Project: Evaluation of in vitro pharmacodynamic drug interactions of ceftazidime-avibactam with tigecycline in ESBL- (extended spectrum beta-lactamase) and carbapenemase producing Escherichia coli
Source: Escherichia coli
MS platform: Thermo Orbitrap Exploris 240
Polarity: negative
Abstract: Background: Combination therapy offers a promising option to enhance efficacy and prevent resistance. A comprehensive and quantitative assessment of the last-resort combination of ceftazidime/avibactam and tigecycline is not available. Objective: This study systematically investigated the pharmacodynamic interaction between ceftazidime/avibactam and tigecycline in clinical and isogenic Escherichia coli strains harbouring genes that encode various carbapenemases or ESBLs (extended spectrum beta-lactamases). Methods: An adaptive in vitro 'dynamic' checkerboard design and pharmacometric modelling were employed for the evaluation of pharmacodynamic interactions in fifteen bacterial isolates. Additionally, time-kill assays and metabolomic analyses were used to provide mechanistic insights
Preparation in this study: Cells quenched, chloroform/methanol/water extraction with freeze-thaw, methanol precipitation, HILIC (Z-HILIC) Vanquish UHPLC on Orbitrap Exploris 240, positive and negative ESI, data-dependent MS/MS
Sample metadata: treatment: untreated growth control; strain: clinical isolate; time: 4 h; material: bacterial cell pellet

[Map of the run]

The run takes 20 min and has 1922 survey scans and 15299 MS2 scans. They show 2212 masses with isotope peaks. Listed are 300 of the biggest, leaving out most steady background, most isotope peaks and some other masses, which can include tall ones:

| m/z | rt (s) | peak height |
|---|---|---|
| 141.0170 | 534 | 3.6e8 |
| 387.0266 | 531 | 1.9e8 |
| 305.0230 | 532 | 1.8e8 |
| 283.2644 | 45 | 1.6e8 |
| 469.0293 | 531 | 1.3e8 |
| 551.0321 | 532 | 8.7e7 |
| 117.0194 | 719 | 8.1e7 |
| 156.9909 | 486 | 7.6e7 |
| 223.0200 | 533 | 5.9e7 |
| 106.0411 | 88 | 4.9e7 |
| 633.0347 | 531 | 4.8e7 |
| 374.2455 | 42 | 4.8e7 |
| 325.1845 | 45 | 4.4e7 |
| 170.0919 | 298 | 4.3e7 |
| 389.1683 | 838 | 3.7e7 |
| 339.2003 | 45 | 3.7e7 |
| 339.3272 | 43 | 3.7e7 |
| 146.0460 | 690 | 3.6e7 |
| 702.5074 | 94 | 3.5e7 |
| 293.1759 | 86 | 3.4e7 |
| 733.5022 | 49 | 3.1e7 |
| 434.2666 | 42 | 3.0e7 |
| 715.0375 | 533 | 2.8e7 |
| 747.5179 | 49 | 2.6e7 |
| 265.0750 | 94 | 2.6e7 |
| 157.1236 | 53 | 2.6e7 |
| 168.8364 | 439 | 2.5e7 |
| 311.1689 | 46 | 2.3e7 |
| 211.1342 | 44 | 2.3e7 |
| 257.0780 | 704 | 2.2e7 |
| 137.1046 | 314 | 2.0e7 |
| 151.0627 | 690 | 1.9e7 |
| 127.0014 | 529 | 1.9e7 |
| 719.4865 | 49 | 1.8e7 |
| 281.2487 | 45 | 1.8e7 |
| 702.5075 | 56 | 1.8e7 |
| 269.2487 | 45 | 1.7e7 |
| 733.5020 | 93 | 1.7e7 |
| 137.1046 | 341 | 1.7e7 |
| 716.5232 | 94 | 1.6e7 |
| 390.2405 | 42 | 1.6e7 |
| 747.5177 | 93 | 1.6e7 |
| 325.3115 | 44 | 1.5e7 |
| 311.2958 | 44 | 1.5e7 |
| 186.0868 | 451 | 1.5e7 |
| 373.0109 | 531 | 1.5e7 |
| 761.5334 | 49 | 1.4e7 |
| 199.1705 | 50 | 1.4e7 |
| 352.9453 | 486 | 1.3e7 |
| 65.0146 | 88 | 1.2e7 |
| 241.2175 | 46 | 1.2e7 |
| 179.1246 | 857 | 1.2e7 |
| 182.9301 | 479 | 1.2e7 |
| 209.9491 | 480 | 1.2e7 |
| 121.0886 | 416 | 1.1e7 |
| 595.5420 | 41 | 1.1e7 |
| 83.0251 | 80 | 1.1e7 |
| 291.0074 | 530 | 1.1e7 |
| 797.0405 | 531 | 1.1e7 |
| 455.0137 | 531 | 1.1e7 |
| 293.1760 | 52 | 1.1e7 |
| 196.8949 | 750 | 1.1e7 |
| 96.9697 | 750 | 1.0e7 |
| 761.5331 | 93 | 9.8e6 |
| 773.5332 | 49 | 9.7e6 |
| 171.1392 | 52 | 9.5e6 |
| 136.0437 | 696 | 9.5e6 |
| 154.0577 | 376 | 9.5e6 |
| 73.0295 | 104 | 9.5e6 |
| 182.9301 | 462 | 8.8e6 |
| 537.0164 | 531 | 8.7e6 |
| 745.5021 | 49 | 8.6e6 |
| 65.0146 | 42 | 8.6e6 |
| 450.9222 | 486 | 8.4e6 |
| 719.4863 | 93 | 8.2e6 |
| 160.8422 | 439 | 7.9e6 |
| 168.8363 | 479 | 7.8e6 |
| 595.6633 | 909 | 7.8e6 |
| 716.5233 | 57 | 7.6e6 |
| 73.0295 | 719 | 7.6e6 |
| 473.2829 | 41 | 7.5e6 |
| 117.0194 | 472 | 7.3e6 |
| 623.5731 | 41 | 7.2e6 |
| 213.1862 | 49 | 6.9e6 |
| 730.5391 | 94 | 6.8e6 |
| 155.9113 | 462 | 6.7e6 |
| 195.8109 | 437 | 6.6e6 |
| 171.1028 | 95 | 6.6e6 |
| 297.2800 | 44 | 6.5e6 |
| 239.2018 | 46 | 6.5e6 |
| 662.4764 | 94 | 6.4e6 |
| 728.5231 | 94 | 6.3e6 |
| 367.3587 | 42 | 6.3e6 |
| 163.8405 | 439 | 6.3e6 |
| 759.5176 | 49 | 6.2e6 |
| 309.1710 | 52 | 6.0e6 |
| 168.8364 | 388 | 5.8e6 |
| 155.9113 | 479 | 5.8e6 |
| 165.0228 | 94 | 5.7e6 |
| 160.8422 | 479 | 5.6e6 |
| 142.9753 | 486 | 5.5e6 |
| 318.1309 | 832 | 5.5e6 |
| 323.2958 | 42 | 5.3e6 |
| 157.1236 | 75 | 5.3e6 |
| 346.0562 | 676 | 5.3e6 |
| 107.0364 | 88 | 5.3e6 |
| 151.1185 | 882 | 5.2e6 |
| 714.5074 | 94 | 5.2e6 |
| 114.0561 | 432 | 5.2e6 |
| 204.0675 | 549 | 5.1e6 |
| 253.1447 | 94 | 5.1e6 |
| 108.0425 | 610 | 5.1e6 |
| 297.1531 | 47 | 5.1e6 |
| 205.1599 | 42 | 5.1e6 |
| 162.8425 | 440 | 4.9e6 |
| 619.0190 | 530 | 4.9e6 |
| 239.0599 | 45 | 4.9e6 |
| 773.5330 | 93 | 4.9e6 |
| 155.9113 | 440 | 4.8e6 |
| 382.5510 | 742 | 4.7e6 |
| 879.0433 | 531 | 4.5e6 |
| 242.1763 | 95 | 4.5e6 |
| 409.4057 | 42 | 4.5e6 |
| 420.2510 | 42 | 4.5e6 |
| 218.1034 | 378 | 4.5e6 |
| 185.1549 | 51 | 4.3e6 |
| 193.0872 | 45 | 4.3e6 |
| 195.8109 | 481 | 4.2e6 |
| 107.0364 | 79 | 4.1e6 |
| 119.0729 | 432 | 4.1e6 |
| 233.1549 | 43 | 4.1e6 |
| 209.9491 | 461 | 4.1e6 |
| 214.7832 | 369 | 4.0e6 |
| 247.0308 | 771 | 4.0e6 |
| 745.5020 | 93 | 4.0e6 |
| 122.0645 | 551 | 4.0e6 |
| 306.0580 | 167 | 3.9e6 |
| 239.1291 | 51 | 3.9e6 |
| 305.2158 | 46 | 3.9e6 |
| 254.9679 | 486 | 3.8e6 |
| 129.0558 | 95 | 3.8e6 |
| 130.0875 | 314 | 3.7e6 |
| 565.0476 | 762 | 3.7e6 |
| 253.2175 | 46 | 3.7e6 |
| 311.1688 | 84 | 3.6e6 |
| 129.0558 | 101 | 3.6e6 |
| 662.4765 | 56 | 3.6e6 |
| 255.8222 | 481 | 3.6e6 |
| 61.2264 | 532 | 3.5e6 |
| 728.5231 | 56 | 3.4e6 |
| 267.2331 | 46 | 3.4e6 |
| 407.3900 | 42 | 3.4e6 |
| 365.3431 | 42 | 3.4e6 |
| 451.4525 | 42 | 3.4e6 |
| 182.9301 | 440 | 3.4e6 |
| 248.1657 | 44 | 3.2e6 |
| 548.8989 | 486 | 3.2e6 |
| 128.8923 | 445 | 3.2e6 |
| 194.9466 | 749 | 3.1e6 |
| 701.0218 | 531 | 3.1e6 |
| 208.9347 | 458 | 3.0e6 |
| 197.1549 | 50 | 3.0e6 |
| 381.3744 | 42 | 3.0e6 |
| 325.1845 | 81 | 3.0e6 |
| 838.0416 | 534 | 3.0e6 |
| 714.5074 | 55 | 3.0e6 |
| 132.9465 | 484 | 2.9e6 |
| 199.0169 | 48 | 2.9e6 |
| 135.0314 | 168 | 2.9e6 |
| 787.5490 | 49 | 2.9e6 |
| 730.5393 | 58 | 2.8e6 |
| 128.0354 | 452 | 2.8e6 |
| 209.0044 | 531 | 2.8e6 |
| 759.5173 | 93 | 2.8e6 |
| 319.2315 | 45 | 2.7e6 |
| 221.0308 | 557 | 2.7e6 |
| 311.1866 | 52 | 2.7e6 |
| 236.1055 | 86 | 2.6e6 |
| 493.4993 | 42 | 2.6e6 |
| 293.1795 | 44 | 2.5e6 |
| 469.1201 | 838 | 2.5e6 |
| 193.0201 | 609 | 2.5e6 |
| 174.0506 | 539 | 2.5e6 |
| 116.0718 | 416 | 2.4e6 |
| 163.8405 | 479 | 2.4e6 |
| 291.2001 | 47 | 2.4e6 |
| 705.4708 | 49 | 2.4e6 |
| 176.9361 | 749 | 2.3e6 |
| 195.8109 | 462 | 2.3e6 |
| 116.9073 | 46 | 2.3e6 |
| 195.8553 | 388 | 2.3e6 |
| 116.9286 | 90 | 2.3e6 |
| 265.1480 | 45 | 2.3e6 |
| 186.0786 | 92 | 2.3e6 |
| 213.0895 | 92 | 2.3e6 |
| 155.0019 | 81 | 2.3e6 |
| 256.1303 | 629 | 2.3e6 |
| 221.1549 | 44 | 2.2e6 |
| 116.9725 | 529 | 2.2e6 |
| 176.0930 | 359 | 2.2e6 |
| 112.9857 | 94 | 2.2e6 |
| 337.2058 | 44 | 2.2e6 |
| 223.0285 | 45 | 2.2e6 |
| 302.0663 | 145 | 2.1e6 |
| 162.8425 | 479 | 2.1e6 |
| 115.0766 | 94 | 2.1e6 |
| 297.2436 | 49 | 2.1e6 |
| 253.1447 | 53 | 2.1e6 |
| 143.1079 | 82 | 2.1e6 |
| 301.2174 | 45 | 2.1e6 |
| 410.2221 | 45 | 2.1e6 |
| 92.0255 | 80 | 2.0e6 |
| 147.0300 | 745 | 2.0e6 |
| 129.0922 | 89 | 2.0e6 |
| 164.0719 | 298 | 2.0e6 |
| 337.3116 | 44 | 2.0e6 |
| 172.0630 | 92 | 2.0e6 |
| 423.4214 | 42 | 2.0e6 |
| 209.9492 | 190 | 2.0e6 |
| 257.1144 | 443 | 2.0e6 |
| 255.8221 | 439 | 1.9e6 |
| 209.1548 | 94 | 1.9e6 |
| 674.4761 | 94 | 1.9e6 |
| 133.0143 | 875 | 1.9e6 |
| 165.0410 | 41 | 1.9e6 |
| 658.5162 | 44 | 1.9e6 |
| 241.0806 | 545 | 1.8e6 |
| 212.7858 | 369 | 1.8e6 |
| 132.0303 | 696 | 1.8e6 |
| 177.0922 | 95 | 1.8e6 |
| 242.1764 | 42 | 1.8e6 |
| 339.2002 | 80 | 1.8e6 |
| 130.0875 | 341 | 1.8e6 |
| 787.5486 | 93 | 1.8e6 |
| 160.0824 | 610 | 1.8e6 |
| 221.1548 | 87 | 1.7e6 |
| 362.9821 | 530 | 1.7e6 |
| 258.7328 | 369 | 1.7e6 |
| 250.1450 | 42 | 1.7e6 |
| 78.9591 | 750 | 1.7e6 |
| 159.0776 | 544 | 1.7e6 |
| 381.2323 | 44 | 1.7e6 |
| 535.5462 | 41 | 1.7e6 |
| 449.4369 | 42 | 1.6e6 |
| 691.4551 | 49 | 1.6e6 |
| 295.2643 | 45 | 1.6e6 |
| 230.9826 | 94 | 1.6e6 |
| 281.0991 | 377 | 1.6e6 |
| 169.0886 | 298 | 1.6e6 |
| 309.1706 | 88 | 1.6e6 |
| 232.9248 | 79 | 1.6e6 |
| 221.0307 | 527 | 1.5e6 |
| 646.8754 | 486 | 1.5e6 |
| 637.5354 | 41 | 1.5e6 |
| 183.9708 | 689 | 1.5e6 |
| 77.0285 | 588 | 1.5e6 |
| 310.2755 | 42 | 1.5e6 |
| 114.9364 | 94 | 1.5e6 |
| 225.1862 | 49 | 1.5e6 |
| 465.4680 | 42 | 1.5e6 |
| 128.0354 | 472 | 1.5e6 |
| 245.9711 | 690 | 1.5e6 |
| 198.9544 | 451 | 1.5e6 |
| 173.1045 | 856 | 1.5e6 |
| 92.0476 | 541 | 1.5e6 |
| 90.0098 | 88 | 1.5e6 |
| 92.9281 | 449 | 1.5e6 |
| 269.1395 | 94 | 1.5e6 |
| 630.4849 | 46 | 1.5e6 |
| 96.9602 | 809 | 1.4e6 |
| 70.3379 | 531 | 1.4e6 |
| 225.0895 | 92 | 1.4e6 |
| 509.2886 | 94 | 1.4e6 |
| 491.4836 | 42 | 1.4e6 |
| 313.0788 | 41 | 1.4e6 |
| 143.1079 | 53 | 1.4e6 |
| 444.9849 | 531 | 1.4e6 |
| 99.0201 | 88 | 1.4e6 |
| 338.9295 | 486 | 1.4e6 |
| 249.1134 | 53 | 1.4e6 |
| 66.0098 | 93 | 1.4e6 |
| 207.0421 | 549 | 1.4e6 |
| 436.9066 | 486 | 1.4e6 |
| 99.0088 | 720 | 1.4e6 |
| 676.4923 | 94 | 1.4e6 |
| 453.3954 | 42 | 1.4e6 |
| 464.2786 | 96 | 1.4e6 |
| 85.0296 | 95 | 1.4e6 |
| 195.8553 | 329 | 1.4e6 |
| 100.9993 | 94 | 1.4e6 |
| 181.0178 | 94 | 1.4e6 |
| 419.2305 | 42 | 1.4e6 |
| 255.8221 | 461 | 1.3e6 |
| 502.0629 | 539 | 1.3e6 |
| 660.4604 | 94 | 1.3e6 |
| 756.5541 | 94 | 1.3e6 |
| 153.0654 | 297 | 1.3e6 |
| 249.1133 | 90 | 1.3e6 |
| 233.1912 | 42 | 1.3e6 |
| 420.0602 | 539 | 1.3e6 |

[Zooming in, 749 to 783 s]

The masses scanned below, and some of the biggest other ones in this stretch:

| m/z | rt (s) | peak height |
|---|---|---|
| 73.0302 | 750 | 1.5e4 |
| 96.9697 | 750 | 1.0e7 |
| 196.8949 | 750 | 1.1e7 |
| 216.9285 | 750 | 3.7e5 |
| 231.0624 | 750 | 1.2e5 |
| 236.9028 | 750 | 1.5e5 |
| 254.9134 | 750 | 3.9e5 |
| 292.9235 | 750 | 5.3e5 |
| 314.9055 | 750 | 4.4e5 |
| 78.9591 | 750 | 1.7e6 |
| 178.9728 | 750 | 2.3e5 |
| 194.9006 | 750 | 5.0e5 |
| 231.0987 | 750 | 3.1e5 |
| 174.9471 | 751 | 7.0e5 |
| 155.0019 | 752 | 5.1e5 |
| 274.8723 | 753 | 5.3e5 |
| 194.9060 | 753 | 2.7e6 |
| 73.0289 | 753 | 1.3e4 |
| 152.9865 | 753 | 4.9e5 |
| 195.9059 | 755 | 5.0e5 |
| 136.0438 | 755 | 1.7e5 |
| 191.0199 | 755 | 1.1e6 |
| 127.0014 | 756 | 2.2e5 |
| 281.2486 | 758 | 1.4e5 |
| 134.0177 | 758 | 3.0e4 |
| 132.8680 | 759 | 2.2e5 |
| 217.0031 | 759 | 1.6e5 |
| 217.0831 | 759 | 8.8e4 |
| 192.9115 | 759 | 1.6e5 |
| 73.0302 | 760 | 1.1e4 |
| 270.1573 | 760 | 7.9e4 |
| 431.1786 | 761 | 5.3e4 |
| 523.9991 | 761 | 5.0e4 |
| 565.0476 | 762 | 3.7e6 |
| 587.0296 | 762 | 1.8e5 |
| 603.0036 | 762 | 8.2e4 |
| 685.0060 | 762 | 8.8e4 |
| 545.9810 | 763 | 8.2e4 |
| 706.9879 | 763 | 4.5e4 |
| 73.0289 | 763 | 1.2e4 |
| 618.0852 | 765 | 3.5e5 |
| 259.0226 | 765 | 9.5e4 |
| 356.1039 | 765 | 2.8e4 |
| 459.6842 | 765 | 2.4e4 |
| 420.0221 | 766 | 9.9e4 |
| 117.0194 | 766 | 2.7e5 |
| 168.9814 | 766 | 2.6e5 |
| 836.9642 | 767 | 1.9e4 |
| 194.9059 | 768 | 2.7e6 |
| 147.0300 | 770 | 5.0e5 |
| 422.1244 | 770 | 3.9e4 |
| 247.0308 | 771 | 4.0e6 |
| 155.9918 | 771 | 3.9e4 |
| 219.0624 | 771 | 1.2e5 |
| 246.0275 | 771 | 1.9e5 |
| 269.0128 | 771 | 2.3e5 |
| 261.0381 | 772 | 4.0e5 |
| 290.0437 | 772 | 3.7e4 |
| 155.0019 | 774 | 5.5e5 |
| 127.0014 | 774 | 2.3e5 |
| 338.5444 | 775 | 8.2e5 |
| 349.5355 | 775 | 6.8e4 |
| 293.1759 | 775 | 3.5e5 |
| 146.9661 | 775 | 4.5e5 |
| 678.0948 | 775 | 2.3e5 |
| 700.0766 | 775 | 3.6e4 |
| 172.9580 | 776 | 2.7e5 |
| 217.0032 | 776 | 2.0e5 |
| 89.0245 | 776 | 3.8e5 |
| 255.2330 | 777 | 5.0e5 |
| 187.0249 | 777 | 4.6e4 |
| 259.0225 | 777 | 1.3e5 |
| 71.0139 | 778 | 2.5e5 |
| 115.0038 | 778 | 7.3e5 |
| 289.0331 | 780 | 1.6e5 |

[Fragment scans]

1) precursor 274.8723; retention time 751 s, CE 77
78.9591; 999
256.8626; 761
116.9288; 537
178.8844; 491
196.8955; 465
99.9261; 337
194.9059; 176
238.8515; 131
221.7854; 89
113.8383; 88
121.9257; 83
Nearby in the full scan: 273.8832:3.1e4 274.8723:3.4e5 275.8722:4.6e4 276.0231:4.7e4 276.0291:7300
Reads as inorganic or metal-containing ion.

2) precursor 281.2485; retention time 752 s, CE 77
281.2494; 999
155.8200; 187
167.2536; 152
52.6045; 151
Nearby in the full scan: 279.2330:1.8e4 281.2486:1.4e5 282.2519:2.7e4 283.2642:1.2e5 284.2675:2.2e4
The ion is C18H33O2-. This scan alone may not settle the call.

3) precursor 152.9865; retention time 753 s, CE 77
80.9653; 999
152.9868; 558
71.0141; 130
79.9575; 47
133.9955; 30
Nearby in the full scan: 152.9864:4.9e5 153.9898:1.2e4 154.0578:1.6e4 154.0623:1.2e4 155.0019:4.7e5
[M-H]- of C3H6O5S; best candidate, uncertain: 3-Sulfopropanoic acid, O=C(O)CCS(=O)(=O)O.
Assigned peaks: m/z 71.0141 C3H3O2- (H2O3S lost) | m/z 80.9653 HO3S- (C3H4O2 lost) | m/z 152.9868 C3H5O5S- (precursor)
Candidates for C3H6O5S [M-H]-, with the chance of each: 3-Sulfopropanoic acid, O=C(O)CCS(=O)(=O)O, p=0.58 | 3-hydroxy-2-oxopropane-1-sulfonic acid, O=C(CO)CS(=O)(=O)O, p=0.05 | none of these, p=0.37

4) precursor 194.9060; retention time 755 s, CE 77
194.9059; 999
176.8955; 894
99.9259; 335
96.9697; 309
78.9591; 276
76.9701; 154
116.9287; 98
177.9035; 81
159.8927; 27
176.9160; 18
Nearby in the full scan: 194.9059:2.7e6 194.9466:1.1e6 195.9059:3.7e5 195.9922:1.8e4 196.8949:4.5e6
Reads as inorganic or metal-containing ion.

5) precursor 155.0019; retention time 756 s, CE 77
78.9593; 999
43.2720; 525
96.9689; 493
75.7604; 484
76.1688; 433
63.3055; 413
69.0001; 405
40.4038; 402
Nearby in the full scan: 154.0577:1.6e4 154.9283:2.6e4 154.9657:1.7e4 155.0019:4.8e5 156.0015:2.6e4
Tentative composition C3H7O5S-. This scan alone may not settle the call. Much of the strong signal is not assigned to this ion.

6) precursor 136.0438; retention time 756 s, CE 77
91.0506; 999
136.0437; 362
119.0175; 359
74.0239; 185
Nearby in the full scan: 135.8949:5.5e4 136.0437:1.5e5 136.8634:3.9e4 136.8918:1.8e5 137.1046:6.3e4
Tentative composition C4H10NO2S-.

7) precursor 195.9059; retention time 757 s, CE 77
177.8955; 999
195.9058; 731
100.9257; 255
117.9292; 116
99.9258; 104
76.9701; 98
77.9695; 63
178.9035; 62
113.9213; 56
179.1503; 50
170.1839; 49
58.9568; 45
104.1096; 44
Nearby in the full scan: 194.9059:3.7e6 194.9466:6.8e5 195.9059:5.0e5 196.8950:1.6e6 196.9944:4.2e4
Reads as inorganic or metal-containing ion.

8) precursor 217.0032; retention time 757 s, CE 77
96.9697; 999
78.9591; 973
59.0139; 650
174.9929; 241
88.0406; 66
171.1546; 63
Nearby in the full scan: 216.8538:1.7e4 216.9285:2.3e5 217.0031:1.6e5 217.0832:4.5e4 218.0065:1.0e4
Reads as inorganic or metal-containing ion. This scan alone may not settle the call. The spectrum may be mixed.

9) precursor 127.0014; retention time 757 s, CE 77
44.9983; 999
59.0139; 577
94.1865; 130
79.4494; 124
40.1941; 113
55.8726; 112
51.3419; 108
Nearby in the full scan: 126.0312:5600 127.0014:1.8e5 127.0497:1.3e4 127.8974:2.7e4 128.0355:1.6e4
Probably not a sample metabolite as such: salt cluster ion, C3H4O4Na-.

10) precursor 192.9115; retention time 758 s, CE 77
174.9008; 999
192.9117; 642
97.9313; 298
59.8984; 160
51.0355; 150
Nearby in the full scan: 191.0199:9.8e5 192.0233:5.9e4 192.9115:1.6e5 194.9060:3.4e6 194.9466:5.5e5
Reads as inorganic or metal-containing ion.

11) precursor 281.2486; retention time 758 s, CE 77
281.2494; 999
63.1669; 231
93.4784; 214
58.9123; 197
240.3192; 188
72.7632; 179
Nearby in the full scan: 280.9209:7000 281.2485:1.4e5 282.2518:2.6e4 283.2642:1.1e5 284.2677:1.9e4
The ion is C18H33O2-. This scan alone may not settle the call. Much of the strong signal is not assigned to this ion.

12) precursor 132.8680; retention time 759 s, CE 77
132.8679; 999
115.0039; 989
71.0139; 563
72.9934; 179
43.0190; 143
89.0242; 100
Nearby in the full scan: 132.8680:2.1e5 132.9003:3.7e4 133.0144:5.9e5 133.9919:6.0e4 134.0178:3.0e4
No annotation. The spectrum may be mixed.

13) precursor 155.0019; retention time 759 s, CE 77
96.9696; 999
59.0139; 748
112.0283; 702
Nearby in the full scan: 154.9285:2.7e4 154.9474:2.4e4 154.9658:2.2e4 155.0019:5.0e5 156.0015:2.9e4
The ion is C3H7O5S-. This scan alone may not settle the call.

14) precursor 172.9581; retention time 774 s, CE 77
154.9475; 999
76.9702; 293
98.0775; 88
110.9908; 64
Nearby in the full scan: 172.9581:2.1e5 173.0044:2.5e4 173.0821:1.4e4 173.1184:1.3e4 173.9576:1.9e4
The ion is C2H5O5S2-. This scan alone may not settle the call.
Assigned peaks: m/z 76.9702 CHO2S- (CH4O3S lost) | m/z 154.9475 C2H3O4S2- (H2O lost)

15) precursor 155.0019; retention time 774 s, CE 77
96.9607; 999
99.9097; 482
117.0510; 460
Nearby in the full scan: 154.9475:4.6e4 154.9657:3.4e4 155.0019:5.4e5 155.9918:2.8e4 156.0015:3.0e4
Ion C3H7O5S-, likely [M-H]- of C3H8O5S; structure open.
Assigned peaks: m/z 96.9607 HO4S- (C3H6O lost)

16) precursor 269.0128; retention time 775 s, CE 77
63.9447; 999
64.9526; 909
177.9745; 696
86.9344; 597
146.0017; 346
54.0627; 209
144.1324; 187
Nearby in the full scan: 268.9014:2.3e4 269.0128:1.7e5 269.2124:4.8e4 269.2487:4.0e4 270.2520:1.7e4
Reads as inorganic or metal-containing ion.

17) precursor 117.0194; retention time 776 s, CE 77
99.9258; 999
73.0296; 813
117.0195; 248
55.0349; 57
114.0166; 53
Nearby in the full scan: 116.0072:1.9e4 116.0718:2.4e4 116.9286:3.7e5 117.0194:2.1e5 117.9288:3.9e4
The ion is C4H5O4-. The spectrum may be mixed.

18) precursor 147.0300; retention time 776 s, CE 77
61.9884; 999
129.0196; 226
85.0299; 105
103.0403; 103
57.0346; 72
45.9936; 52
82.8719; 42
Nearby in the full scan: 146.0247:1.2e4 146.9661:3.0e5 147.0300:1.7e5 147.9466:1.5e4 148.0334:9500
The ion is C5H7O5-. Much of the strong signal is not assigned to this ion. The spectrum may be mixed.

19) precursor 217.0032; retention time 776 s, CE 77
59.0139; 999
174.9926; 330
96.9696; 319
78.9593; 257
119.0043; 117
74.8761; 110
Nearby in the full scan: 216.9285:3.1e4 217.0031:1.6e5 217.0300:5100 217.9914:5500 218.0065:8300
Losses from the precursor: C2H2O to 174.9926. Tentative formulas, best first: C4H11O6P2- 0.53. Top candidate: [M-H]- of C4H12O6P2. Under C4H11O6P2-: peaks explained: 174.9926 C2H9O5P2-, 119.0043 H9O3P2-, 78.9593 O3P-, 59.0139 C2H3O2-.

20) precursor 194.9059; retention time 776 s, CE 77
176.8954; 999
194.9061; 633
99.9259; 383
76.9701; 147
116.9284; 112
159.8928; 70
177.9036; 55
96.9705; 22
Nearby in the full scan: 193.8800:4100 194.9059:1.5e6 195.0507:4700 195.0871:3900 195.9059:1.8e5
Reads as inorganic or metal-containing ion.

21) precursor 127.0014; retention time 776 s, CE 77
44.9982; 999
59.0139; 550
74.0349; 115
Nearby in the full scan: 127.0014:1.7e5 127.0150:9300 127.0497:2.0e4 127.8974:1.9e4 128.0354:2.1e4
Probably not a sample metabolite as such: salt cluster ion, C3H4O4Na-. This scan alone may not settle the call.

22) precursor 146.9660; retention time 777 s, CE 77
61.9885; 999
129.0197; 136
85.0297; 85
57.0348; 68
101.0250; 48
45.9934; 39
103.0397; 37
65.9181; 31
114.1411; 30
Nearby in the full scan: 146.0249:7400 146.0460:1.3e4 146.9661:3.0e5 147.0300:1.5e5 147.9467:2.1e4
Not annotated.

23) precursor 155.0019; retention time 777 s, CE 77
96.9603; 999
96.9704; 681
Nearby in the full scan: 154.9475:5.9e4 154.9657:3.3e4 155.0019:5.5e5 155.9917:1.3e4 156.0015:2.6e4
Tentative composition C3H7O5S-.
Assigned peaks: m/z 96.9603 HO4S- (C3H6O lost)

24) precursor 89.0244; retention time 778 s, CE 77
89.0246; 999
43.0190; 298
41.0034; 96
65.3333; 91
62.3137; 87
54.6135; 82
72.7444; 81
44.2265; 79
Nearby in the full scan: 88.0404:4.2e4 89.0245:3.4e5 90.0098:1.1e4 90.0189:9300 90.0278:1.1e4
The ion is C3H5O3-.

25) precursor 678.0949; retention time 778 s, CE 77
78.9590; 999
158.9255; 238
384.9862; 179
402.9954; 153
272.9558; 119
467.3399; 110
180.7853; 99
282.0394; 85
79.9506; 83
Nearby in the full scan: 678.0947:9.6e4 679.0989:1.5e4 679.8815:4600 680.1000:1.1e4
[M-H]- of C20H31N3O19P2; best candidate, uncertain: UDP-N-acetylmuramic acid, CC(=O)NC1C(OP(=O)(O)OP(=O)(O)OCC2OC(n3ccc(=O)[nH]c3=O)C(O)C2O)OC(CO)C(O)C1OC(C)C(=O)O.
Assigned peaks: m/z 78.9590 O3P- | m/z 282.0394 C8H13NO8P-
Candidates for C20H31N3O19P2 [M-H]-, with the chance of each: UDP-N-acetylmuramic acid, CC(=O)NC1C(OP(=O)(O)OP(=O)(O)OCC2OC(n3ccc(=O)[nH]c3=O)C(O)C2O)OC(CO)C(O)C1OC(C)C(=O)O, p=0.69 | CC(=O)NC1C(OP(=O)(O)OP(=O)(O)OCC2OC(n3ccc(=O)[nH]c3=O)C(O)C2O)OC(CO)C(O)C1OC(=O)CCO, p=0.07 | none of these, p=0.24

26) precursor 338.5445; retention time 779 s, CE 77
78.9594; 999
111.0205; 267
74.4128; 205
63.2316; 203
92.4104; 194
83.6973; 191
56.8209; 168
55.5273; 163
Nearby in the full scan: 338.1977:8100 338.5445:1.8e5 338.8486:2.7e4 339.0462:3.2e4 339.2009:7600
Reads as inorganic or metal-containing ion. This scan alone may not settle the call.

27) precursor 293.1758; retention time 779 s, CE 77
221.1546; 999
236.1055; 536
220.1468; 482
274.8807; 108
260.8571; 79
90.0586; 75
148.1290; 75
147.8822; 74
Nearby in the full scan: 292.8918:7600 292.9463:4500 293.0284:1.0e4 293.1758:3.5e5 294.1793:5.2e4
Tentative formulas, best first: C17H25O4- 0.86.

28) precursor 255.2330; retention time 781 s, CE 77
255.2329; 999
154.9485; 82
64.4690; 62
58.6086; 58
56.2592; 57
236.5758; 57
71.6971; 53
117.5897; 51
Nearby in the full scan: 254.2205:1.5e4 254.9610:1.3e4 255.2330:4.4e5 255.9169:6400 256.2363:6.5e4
The ion is C16H31O2-. This scan alone may not settle the call.

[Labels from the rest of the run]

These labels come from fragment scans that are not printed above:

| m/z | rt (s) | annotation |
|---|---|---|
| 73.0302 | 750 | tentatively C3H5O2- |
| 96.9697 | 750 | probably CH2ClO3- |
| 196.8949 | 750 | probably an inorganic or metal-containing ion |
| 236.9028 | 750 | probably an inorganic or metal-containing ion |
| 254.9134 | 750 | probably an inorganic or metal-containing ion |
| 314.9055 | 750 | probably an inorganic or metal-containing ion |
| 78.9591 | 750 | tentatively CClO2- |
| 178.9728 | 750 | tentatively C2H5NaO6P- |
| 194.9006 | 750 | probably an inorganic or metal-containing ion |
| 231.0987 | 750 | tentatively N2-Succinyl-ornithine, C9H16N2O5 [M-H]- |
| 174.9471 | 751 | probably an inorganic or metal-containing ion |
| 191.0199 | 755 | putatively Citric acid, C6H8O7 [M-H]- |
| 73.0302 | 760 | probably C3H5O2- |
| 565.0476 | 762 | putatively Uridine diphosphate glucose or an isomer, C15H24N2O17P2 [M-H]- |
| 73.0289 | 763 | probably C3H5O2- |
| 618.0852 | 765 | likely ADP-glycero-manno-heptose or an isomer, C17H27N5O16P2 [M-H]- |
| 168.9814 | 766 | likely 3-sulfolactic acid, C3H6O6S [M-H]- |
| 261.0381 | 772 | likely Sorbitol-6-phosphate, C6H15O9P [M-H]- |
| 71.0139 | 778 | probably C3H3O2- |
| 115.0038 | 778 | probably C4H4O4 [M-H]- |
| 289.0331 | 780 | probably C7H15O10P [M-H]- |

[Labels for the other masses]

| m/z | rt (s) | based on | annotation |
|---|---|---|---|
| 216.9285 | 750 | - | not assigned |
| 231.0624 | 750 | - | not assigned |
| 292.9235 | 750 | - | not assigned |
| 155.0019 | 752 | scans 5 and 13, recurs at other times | tentatively C3H7O5S- (the spectrum may be mixed) (perhaps background, or a peak's tail) |
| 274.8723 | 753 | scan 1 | probably an inorganic or metal-containing ion |
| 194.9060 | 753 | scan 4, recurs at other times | probably an inorganic or metal-containing ion (perhaps background, or a peak's tail) |
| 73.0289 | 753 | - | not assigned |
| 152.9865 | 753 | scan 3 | tentatively 3-Sulfopropanoic acid, C3H6O5S [M-H]- |
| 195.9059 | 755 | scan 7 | probably an inorganic or metal-containing ion |
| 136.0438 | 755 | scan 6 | tentatively C4H10NO2S- |
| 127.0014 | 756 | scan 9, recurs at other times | probably a salt cluster ion (perhaps background, or a peak's tail) |
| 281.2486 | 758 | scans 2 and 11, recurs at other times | probably C18H33O2- (perhaps background, or a peak's tail) |
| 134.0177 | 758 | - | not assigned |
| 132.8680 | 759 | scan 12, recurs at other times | not assigned (perhaps background, or a peak's tail) |
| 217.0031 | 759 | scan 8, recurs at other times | probably an inorganic or metal-containing ion (perhaps background, or a peak's tail) |
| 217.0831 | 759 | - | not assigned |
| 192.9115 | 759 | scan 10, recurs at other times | probably an inorganic or metal-containing ion (perhaps background, or a peak's tail) |
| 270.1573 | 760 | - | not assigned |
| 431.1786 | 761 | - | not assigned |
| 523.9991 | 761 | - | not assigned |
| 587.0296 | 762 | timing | probably [M+Na-2H]- of the molecule that gives 565.0476 (putatively Uridine diphosphate glucose or an isomer) |
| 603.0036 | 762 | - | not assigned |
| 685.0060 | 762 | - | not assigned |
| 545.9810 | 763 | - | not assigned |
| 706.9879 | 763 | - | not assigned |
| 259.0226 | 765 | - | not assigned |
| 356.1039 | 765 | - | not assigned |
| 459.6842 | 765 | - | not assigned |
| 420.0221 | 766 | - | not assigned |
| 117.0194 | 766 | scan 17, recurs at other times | probably C4H5O4- (the spectrum may be mixed) (perhaps background, or a peak's tail) |
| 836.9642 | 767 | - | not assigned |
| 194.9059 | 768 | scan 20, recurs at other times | probably an inorganic or metal-containing ion (perhaps background, or a peak's tail) |
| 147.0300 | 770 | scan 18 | probably C5H7O5- (the spectrum may be mixed) |
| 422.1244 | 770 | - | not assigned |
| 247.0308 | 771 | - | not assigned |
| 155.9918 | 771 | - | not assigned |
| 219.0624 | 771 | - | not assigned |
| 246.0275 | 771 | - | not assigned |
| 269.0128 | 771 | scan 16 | probably an inorganic or metal-containing ion |
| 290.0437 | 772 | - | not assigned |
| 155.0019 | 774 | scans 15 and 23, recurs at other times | probably C3H8O5S [M-H]- (perhaps background, or a peak's tail) |
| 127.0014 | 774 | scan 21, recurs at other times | probably a salt cluster ion (perhaps background, or a peak's tail) |
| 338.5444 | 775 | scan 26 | probably an inorganic or metal-containing ion |
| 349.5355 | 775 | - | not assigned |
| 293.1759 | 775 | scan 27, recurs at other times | not assigned (perhaps background, or a peak's tail) |
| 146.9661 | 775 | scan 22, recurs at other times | not assigned (perhaps background, or a peak's tail) |
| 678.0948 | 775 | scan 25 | tentatively UDP-N-acetylmuramic acid, C20H31N3O19P2 [M-H]- |
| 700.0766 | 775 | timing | probably [M+Na-2H]- of the molecule that gives 678.0948 (tentatively UDP-N-acetylmuramic acid) |
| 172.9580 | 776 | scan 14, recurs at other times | probably C2H5O5S2- (perhaps background, or a peak's tail) |
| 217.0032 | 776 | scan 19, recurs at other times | not assigned (perhaps background, or a peak's tail) |
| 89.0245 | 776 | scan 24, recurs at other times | probably C3H5O3- (perhaps background, or a peak's tail) |
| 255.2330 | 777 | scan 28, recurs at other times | probably C16H31O2- (perhaps background, or a peak's tail) |
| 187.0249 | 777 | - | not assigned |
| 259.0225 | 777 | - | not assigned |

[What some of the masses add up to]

- At 762 s, 2 masses probably come from one molecule, putatively Uridine diphosphate glucose or an isomer (C15H24N2O17P2): 565.0476 [M-H]- and 587.0296 [M+Na-2H]-.
- At 775 s, 2 masses probably come from one molecule, tentatively UDP-N-acetylmuramic acid (C20H31N3O19P2): 678.0948 [M-H]- and 700.0766 [M+Na-2H]-.